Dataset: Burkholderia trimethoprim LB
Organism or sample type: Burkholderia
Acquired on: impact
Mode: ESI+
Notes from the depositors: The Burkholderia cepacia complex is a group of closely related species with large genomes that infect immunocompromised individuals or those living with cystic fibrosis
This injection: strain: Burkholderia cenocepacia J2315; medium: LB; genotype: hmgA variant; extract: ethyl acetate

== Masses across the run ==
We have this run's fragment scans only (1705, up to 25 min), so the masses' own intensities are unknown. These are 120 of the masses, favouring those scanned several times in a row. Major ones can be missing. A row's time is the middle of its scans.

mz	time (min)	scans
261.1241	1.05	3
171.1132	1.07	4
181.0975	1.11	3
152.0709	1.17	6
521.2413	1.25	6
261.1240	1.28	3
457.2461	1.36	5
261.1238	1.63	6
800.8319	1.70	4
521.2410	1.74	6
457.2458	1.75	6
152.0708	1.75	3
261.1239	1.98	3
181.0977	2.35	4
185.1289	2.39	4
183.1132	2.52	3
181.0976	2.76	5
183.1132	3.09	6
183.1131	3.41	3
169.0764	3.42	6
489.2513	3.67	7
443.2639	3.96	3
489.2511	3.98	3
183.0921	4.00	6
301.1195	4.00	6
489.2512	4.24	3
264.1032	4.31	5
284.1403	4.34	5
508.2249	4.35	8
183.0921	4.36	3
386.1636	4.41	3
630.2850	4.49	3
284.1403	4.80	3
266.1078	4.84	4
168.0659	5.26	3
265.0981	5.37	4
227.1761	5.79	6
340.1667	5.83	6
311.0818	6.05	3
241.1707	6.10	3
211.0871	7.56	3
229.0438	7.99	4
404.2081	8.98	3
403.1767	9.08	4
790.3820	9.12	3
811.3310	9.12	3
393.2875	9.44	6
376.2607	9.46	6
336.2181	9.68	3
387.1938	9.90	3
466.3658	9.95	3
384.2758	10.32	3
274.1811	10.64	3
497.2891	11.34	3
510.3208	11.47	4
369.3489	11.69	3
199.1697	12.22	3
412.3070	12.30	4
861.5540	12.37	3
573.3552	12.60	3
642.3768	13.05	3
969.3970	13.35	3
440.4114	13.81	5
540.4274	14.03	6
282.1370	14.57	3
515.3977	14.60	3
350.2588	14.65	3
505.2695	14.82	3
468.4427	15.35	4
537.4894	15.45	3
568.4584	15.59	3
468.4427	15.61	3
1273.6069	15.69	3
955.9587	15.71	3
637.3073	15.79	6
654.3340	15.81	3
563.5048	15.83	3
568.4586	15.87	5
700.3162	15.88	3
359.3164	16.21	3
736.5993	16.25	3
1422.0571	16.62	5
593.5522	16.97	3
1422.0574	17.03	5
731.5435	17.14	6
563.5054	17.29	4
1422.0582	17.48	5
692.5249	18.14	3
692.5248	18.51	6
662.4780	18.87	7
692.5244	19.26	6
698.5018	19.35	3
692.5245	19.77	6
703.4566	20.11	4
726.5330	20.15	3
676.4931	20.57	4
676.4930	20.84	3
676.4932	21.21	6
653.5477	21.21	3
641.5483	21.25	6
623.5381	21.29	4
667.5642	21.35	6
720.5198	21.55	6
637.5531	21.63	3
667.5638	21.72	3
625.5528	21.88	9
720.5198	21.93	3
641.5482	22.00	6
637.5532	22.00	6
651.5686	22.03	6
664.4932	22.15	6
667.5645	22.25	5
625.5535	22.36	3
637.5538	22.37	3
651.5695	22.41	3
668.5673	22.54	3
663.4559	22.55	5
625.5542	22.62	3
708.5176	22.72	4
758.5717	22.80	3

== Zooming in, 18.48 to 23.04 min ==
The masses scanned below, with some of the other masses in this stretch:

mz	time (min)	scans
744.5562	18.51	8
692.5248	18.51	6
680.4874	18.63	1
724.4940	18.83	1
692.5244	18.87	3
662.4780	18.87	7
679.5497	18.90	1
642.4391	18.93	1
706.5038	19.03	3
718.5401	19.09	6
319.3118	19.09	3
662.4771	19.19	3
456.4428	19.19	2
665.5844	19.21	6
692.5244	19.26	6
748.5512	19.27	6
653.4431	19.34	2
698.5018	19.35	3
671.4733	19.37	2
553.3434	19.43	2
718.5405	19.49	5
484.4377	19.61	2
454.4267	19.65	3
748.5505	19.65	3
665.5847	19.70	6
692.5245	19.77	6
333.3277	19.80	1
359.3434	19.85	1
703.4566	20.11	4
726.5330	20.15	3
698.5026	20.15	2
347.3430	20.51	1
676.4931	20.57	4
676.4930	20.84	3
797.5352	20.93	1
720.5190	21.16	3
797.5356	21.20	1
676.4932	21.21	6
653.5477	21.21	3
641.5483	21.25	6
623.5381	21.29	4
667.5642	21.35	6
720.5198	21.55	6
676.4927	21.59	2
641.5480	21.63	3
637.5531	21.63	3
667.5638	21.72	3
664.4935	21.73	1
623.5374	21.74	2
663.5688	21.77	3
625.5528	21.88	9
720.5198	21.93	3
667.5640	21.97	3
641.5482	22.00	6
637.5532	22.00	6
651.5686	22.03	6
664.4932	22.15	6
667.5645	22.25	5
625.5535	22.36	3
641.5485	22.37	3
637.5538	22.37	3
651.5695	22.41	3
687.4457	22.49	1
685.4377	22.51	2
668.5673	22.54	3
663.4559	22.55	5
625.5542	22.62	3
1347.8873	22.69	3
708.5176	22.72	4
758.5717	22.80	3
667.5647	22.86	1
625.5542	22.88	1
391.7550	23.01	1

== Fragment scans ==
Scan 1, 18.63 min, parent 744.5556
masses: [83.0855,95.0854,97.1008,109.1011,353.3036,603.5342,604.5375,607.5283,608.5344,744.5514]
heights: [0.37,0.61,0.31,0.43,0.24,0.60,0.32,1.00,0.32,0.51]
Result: [M+H]+ of PE 36:2, C41H78NO8P (rule-based lipid annotation). Sum composition; the individual chains are not resolved.

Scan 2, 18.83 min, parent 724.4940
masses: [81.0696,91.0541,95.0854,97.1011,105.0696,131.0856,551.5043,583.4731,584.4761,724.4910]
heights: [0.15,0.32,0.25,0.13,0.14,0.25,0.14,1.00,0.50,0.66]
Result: [M+H]+ of PE 35:5, C40H70NO8P (rule-based lipid annotation).

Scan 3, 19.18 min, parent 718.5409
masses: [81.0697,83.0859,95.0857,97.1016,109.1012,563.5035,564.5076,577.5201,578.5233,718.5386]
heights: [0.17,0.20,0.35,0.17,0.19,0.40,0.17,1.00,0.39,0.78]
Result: PE 34:1, C39H76NO8P, [M+H]+; phosphatidylethanolamine by its class-specific fragments.

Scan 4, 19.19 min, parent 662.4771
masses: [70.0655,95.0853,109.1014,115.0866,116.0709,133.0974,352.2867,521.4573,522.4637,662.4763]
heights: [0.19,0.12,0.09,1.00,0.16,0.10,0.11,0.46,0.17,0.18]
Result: PE 30:1, C35H68NO8P, [M+H]+; phosphatidylethanolamine by its class-specific fragments.

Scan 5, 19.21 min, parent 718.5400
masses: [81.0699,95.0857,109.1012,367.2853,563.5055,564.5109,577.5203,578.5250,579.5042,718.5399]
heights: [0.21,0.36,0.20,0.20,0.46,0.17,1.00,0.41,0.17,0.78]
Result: phosphatidylethanolamine; PE 34:1; C39H76NO8P; [M+H]+.

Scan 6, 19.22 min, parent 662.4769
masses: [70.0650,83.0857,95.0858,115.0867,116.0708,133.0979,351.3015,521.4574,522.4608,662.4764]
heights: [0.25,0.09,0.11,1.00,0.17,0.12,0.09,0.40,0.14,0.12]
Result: PE 30:1, C35H68NO8P, [M+H]+; phosphatidylethanolamine by its class-specific fragments.

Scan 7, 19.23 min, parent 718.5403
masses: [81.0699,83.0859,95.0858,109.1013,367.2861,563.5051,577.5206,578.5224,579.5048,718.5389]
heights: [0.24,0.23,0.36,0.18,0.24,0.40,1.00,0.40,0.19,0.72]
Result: Level 3: PE 34:1 | C39H76NO8P | [M+H]+. Sum composition; the individual chains are not resolved.

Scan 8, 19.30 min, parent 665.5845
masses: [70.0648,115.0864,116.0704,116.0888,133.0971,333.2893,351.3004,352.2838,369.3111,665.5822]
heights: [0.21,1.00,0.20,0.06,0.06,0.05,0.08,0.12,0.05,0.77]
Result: C40H77N2O5+; most likely C40H76N2O5 as [M+H]+. No structure assigned. Class: Carboxylic acids and derivatives.
Candidates for C40H76N2O5 [M+H]+, with the chance of each:
CCCCCCCCCCCCCC(CC(=O)NC(CCCN)C(=O)O)OC(=O)CCCCCCCCCC1CC1CCCCCC: 0.47
CCCCCCCCCC=CCCCCCCCC(=O)OC(CCCCCCCC)CCCCCCC(=O)NC(CCCN)C(=O)O: 0.12
CCCCCCC=CCCCCCCCC(=O)OC(CCCCCCCCCC)CCCCCCCC(=O)NC(CCCN)C(=O)O: 0.03
none of these: 0.38

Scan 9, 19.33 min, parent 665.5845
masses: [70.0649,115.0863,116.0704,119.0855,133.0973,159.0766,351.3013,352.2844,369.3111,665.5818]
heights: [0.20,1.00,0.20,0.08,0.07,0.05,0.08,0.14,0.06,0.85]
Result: C40H77N2O5+; most likely C40H76N2O5 as [M+H]+. No structure assigned.
Candidates for C40H76N2O5 [M+H]+, with the chance of each:
CCCCCCCCCCCCCC(CC(=O)NC(CCCN)C(=O)O)OC(=O)CCCCCCCCCC1CC1CCCCCC: 0.47
CCCCCCCCCC=CCCCCCCCC(=O)OC(CCCCCCCC)CCCCCCC(=O)NC(CCCN)C(=O)O: 0.12
CCCCCCC=CCCCCCCCC(=O)OC(CCCCCCCCCC)CCCCCCCC(=O)NC(CCCN)C(=O)O: 0.03
none of these: 0.38

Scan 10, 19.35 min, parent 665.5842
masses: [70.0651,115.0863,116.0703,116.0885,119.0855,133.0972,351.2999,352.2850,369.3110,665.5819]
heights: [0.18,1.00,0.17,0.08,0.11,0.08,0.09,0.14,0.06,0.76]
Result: C40H77N2O5+; most likely C40H76N2O5 as [M+H]+. No structure assigned. Class: Carboxylic acids and derivatives.
Candidates for C40H76N2O5 [M+H]+, with the chance of each:
CCCCCCCCCCCCCC(CC(=O)NC(CCCN)C(=O)O)OC(=O)CCCCCCCCCC1CC1CCCCCC: 0.47
CCCCCCCCCC=CCCCCCCCC(=O)OC(CCCCCCCC)CCCCCCC(=O)NC(CCCN)C(=O)O: 0.12
CCCCCCC=CCCCCCCCC(=O)OC(CCCCCCCCCC)CCCCCCCC(=O)NC(CCCN)C(=O)O: 0.03
none of these: 0.38

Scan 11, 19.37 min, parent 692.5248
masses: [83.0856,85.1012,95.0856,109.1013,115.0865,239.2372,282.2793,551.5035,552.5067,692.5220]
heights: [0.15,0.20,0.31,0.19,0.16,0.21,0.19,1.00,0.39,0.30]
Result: phosphatidylethanolamine; PE 32:0; C37H74NO8P; [M+H]+. Sum composition; the individual chains are not resolved.

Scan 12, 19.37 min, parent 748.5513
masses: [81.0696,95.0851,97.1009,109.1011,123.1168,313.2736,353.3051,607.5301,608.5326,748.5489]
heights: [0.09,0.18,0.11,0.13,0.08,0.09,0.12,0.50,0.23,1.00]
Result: Ion formula C40H79NO9P+; adduct and structure open. Class: Glycerophospholipids.

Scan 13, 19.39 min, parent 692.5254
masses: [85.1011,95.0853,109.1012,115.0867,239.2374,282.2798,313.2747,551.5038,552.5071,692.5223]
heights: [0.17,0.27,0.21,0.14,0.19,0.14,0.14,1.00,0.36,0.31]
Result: [M+H]+ of PE 32:0, C37H74NO8P (rule-based lipid annotation).

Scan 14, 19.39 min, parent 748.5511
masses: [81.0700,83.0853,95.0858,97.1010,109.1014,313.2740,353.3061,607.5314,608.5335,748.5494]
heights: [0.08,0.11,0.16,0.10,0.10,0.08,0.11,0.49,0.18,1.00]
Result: C40H79NO9P+; most likely C40H78NO9P as [M+H]+. No structure assigned.

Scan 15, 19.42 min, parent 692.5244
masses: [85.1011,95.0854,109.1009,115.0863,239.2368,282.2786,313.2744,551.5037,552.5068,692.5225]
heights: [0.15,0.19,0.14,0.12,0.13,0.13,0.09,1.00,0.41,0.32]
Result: Level 3: PE 32:0 | C37H74NO8P | [M+H]+.

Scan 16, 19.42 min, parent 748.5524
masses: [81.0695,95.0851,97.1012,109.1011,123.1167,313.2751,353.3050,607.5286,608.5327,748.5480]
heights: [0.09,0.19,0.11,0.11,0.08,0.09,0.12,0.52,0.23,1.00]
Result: C40H79NO9P+; most likely C40H78NO9P as [M+H]+. No structure assigned.

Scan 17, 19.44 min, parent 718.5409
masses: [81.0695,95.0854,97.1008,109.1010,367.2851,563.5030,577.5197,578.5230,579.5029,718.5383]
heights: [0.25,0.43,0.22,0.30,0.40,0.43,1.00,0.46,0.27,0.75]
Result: Fragments are those of a phosphatidylethanolamine. Mass fits PE 34:1, C39H76NO8P, as [M+H]+. Sum composition; the individual chains are not resolved.

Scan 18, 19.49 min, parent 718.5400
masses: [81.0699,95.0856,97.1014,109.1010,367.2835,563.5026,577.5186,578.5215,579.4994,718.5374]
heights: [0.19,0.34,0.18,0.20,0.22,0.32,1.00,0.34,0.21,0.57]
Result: [M+H]+ of PE 34:1, C39H76NO8P (rule-based lipid annotation). Sum composition; the individual chains are not resolved.

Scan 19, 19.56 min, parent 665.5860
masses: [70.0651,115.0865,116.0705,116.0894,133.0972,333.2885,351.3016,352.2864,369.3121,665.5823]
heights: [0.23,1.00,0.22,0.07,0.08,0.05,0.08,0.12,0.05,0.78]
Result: C40H77N2O5+; most likely C40H76N2O5 as [M+H]+. No structure assigned. Class: Carboxylic acids and derivatives.
Candidates for C40H76N2O5 [M+H]+, with the chance of each:
CCCCCCCCCCCCCC(CC(=O)NC(CCCN)C(=O)O)OC(=O)CCCCCCCCCC1CC1CCCCCC: 0.47
CCCCCCCCCC=CCCCCCCCC(=O)OC(CCCCCCCC)CCCCCCC(=O)NC(CCCN)C(=O)O: 0.12
CCCCCCC=CCCCCCCCC(=O)OC(CCCCCCCCCC)CCCCCCCC(=O)NC(CCCN)C(=O)O: 0.03
none of these: 0.38

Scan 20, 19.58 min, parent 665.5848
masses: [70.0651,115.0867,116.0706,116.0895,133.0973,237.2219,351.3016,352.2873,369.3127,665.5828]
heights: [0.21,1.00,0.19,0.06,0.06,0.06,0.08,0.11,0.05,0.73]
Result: C40H77N2O5+; most likely C40H76N2O5 as [M+H]+. No structure assigned.
Candidates for C40H76N2O5 [M+H]+, with the chance of each:
CCCCCCCCCCCCCC(CC(=O)NC(CCCN)C(=O)O)OC(=O)CCCCCCCCCC1CC1CCCCCC: 0.47
CCCCCCCCCC=CCCCCCCCC(=O)OC(CCCCCCCC)CCCCCCC(=O)NC(CCCN)C(=O)O: 0.12
CCCCCCC=CCCCCCCCC(=O)OC(CCCCCCCCCC)CCCCCCCC(=O)NC(CCCN)C(=O)O: 0.03
none of these: 0.38

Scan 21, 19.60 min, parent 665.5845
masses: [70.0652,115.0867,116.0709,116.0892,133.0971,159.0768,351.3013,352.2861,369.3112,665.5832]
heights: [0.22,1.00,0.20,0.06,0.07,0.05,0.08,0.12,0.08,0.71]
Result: C40H77N2O5+; most likely C40H76N2O5 as [M+H]+. No structure assigned. Class: Carboxylic acids and derivatives.
Candidates for C40H76N2O5 [M+H]+, with the chance of each:
CCCCCCCCCCCCCC(CC(=O)NC(CCCN)C(=O)O)OC(=O)CCCCCCCCCC1CC1CCCCCC: 0.47
CCCCCCCCCC=CCCCCCCCC(=O)OC(CCCCCCCC)CCCCCCC(=O)NC(CCCN)C(=O)O: 0.12
CCCCCCC=CCCCCCCCC(=O)OC(CCCCCCCCCC)CCCCCCCC(=O)NC(CCCN)C(=O)O: 0.03
none of these: 0.38

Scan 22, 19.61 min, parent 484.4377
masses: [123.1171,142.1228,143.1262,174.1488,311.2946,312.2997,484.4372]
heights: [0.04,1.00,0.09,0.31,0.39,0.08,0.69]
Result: Tentative composition C29H58NO4+. Class: Fatty Acyls.

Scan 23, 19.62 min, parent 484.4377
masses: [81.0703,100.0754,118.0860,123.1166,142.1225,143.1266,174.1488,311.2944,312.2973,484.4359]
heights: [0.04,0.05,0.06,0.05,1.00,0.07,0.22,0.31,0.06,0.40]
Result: Tentative composition C29H58NO4+.

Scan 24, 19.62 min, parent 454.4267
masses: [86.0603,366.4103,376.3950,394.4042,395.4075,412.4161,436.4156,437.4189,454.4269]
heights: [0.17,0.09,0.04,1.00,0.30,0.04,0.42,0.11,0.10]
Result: C28H56NO3+; most likely C28H55NO3 as [M+H]+. No structure assigned.
Candidates for C28H55NO3 [M+H]+, with the chance of each:
CCCCCCCCCCCCCCCCCCCCCCCC(=O)C(CO)NC(C)=O (in silico): 0.12
none of these: 0.88

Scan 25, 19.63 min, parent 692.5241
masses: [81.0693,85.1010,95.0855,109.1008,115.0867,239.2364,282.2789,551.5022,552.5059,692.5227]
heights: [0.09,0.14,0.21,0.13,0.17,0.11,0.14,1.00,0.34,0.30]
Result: PE 32:0, C37H74NO8P, [M+H]+; phosphatidylethanolamine by its class-specific fragments. Sum composition; the individual chains are not resolved.

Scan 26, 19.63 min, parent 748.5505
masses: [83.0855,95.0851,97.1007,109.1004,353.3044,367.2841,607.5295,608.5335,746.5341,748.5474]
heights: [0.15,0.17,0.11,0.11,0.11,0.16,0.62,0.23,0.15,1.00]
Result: Ion formula C40H79NO9P+; adduct and structure open.

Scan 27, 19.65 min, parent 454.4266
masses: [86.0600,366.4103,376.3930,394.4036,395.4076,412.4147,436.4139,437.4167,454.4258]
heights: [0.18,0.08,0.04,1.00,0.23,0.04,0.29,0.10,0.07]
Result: C28H56NO3+; most likely C28H55NO3 as [M+H]+. No structure assigned.
Candidates for C28H55NO3 [M+H]+, with the chance of each:
CCCCCCCCCCCCCCCCCCCCCCCC(=O)C(CO)NC(C)=O (in silico): 0.12
none of these: 0.88

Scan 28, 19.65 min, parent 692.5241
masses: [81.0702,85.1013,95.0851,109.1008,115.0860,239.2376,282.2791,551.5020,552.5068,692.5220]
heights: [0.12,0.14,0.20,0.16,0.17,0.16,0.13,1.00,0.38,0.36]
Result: Lipid: PE 32:0 (C37H74NO8P, [M+H]+). Sum composition; the individual chains are not resolved.

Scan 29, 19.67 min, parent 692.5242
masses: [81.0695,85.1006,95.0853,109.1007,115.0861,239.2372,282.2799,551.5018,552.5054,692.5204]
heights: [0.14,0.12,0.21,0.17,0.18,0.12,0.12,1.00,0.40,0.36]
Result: PE 32:0, C37H74NO8P, [M+H]+; phosphatidylethanolamine by its class-specific fragments. Sum composition; the individual chains are not resolved.

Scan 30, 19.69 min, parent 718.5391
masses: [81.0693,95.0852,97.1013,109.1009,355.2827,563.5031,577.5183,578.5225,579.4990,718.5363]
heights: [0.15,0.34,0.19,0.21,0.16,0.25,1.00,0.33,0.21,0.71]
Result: phosphatidylethanolamine; PE 34:1; C39H76NO8P; [M+H]+. Sum composition; the individual chains are not resolved.

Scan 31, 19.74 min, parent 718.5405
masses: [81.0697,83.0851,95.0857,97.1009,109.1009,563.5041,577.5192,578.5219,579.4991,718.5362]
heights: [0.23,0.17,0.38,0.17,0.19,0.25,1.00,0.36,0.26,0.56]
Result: Lipid: PE 34:1 (C39H76NO8P, [M+H]+).

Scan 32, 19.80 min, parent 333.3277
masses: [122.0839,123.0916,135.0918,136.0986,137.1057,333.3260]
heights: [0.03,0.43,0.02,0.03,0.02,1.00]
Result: Fragments with one fitting formula: 135.0918 C8H11N2+, 123.0916 C7H11N2+. Ranked ion formulas (unconfirmed): C22H41N2+ 0.59.

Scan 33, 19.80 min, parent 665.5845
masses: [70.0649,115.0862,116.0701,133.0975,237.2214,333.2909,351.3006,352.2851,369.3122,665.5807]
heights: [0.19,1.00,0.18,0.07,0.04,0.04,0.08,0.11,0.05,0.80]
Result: C40H77N2O5+; most likely C40H76N2O5 as [M+H]+. No structure assigned.
Candidates for C40H76N2O5 [M+H]+, with the chance of each:
CCCCCCCCCCCCCC(CC(=O)NC(CCCN)C(=O)O)OC(=O)CCCCCCCCCC1CC1CCCCCC: 0.47
CCCCCCCCCC=CCCCCCCCC(=O)OC(CCCCCCCC)CCCCCCC(=O)NC(CCCN)C(=O)O: 0.12
CCCCCCC=CCCCCCCCC(=O)OC(CCCCCCCCCC)CCCCCCCC(=O)NC(CCCN)C(=O)O: 0.03
none of these: 0.38

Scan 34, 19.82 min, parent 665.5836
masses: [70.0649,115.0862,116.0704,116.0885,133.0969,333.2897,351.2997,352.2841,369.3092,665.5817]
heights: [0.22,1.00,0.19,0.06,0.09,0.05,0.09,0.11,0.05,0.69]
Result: C40H77N2O5+; most likely C40H76N2O5 as [M+H]+. No structure assigned.
Candidates for C40H76N2O5 [M+H]+, with the chance of each:
CCCCCCCCCCCCCC(CC(=O)NC(CCCN)C(=O)O)OC(=O)CCCCCCCCCC1CC1CCCCCC: 0.47
CCCCCCCCCC=CCCCCCCCC(=O)OC(CCCCCCCC)CCCCCCC(=O)NC(CCCN)C(=O)O: 0.12
CCCCCCC=CCCCCCCCC(=O)OC(CCCCCCCCCC)CCCCCCCC(=O)NC(CCCN)C(=O)O: 0.03
none of these: 0.38

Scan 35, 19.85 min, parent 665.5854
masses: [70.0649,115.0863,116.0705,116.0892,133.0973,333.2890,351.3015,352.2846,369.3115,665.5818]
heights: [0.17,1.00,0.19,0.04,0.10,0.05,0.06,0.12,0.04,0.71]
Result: C40H77N2O5+; most likely C40H76N2O5 as [M+H]+. No structure assigned. Class: Carboxylic acids and derivatives.
Candidates for C40H76N2O5 [M+H]+, with the chance of each:
CCCCCCCCCCCCCC(CC(=O)NC(CCCN)C(=O)O)OC(=O)CCCCCCCCCC1CC1CCCCCC: 0.47
CCCCCCCCCC=CCCCCCCCC(=O)OC(CCCCCCCC)CCCCCCC(=O)NC(CCCN)C(=O)O: 0.12
CCCCCCC=CCCCCCCCC(=O)OC(CCCCCCCCCC)CCCCCCCC(=O)NC(CCCN)C(=O)O: 0.03
none of these: 0.38

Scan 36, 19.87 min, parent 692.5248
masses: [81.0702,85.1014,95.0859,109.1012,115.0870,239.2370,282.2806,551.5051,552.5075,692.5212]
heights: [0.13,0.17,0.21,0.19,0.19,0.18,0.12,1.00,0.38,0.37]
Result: Lipid: PE 32:0 (C37H74NO8P, [M+H]+). Only the total of carbons and double bonds is known.

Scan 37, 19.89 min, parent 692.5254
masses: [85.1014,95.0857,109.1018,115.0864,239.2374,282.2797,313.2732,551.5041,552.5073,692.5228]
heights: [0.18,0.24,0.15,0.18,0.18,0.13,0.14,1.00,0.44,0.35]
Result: PE 32:0, C37H74NO8P, [M+H]+; phosphatidylethanolamine by its class-specific fragments.

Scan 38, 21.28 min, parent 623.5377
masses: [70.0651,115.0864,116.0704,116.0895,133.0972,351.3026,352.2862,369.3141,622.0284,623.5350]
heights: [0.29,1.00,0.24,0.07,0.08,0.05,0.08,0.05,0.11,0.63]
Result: C37H71N2O5+; most likely C37H70N2O5 as [M+H]+. No structure assigned. Class: Carboxylic acids and derivatives.
Candidates for C37H70N2O5 [M+H]+, with the chance of each:
CCCCCCC=CCCCCCCCC(=O)OC(CCCCCCCCCCCCC)CC(=O)NC(CCCN)C(=O)O (in silico): 0.12
CCCCCCC=CCCCCCCCC(=O)OC(CCCCCCCC)CCCCCCC(=O)NC(CCCN)C(=O)O: 0.10
CCCCCCC=CCCCCCCCC(=O)OC(CCCCCCC)CCCCCCCC(=O)NC(CCCN)C(=O)O (in silico): 0.03
none of these: 0.75

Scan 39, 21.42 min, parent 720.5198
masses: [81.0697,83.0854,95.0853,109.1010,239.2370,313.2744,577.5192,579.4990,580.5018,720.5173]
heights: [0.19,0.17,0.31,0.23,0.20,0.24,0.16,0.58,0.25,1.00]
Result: Mass differences fit C2H8NO4P to 579.4990. Tentative composition C38H75NO9P+.

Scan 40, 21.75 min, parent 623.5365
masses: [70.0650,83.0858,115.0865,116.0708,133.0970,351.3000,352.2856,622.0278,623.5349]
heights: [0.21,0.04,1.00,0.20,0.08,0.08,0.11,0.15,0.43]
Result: C37H71N2O5+; most likely C37H70N2O5 as [M+H]+. No structure assigned. Class: Carboxylic acids and derivatives.
Candidates for C37H70N2O5 [M+H]+, with the chance of each:
CCCCCCC=CCCCCCCCC(=O)OC(CCCCCCCCCCCCC)CC(=O)NC(CCCN)C(=O)O (in silico): 0.12
CCCCCCC=CCCCCCCCC(=O)OC(CCCCCCCC)CCCCCCC(=O)NC(CCCN)C(=O)O: 0.10
CCCCCCC=CCCCCCCCC(=O)OC(CCCCCCC)CCCCCCCC(=O)NC(CCCN)C(=O)O (in silico): 0.03
none of these: 0.75

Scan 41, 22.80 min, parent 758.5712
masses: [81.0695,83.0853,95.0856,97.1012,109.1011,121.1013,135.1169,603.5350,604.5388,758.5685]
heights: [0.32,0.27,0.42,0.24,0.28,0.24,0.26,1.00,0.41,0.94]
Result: Ion formula C42H81NO8P+; adduct and structure open.

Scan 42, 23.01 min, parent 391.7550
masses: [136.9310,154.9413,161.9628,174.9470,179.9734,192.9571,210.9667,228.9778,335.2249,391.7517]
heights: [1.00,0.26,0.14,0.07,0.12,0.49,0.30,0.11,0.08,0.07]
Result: Likely inorganic or metal-containing ion.

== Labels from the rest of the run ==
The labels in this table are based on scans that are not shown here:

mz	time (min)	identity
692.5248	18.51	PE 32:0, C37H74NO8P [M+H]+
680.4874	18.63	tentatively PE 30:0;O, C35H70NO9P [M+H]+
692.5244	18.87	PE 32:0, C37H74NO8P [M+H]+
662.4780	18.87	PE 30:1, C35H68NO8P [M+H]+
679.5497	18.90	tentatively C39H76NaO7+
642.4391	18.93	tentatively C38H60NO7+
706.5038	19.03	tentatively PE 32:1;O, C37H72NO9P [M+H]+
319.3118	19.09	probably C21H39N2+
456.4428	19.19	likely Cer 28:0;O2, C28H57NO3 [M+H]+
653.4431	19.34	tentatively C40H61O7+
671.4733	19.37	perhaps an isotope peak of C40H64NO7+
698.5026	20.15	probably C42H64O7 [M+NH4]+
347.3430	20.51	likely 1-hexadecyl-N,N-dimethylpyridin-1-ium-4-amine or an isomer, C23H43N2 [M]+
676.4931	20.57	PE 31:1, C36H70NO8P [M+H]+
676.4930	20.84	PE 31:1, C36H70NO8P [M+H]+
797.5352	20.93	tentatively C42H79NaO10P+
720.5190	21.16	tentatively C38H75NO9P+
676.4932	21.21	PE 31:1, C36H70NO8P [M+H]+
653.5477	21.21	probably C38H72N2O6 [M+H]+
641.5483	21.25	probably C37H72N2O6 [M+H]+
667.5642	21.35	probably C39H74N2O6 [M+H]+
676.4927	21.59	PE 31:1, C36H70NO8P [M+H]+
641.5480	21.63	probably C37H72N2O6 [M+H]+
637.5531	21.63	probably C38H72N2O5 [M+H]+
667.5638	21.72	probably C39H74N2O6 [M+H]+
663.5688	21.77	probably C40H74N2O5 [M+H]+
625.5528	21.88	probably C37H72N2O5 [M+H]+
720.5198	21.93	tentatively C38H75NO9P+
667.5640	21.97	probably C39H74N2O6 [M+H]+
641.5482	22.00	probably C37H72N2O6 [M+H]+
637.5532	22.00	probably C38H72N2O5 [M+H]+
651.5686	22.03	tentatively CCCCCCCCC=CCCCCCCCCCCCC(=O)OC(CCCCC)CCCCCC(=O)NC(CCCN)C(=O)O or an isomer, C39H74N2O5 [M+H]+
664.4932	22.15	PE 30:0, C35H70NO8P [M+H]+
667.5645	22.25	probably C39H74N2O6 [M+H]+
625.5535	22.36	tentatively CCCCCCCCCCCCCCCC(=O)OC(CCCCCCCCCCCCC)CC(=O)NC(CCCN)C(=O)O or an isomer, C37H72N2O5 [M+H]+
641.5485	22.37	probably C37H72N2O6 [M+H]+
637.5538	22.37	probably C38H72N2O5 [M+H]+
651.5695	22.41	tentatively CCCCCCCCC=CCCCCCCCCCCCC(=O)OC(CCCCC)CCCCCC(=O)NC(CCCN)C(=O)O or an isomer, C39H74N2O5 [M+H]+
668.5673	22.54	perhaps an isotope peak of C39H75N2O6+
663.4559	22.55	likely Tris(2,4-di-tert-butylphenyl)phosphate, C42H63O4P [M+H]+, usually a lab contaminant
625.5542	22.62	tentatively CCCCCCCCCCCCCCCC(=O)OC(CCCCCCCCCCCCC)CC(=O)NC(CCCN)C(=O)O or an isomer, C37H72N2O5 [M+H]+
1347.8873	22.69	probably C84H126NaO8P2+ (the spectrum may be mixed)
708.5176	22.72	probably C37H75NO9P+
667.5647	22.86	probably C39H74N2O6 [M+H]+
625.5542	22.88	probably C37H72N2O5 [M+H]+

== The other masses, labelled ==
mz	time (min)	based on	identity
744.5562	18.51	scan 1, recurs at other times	PE 36:2, C41H78NO8P [M+H]+ (perhaps background, or a peak's tail)
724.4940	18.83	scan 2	PE 35:5, C40H70NO8P [M+H]+
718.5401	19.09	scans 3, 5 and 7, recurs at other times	PE 34:1, C39H76NO8P [M+H]+ (perhaps background, or a peak's tail)
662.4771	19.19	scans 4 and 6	PE 30:1, C35H68NO8P [M+H]+
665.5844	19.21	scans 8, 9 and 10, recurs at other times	probably C40H76N2O5 [M+H]+ (perhaps background, or a peak's tail)
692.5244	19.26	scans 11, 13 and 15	PE 32:0, C37H74NO8P [M+H]+
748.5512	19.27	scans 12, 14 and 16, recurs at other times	probably C40H78NO9P [M+H]+ (perhaps background, or a peak's tail)
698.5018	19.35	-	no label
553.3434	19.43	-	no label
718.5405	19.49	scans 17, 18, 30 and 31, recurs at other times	PE 34:1, C39H76NO8P [M+H]+ (perhaps background, or a peak's tail)
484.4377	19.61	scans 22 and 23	tentatively C29H58NO4+
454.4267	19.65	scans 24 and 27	probably C28H55NO3 [M+H]+
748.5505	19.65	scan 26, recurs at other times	C40H79NO9P+ (perhaps background, or a peak's tail)
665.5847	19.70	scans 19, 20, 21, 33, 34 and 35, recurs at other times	probably C40H76N2O5 [M+H]+ (perhaps background, or a peak's tail)
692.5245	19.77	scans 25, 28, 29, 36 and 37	PE 32:0, C37H74NO8P [M+H]+
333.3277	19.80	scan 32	no label
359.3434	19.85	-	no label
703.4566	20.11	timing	probably [M+Na]+ of the molecule that gives 698.5026 (C42H64O7)
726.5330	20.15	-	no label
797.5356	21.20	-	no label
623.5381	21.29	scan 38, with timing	probably [M+H-H2O]+ of the molecule that gives 641.5483 (C37H72N2O6)
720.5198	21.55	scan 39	tentatively C38H75NO9P+
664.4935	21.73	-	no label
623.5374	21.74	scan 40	probably C37H70N2O5 [M+H]+
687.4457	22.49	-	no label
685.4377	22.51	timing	probably [M+Na]+ of the molecule that gives 663.4559 (likely Tris(2,4-di-tert-butylphenyl)phosphate), usually a lab contaminant
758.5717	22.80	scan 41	C42H81NO8P+
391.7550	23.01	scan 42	probably an inorganic or metal-containing ion

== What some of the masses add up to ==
- At 20.15 min, 2 masses probably come from one molecule, C42H64O7: 698.5026 [M+NH4]+ and 703.4566 [M+Na]+.
- At 21.25 min, 2 masses probably come from one molecule, C37H72N2O6: 641.5483 [M+H]+ and 623.5381 [M+H-H2O]+.
- At 22.55 min, 2 masses probably come from one molecule, likely Tris(2,4-di-tert-butylphenyl)phosphate (C42H63O4P), usually a lab contaminant: 663.4559 [M+H]+ and 685.4377 [M+Na]+.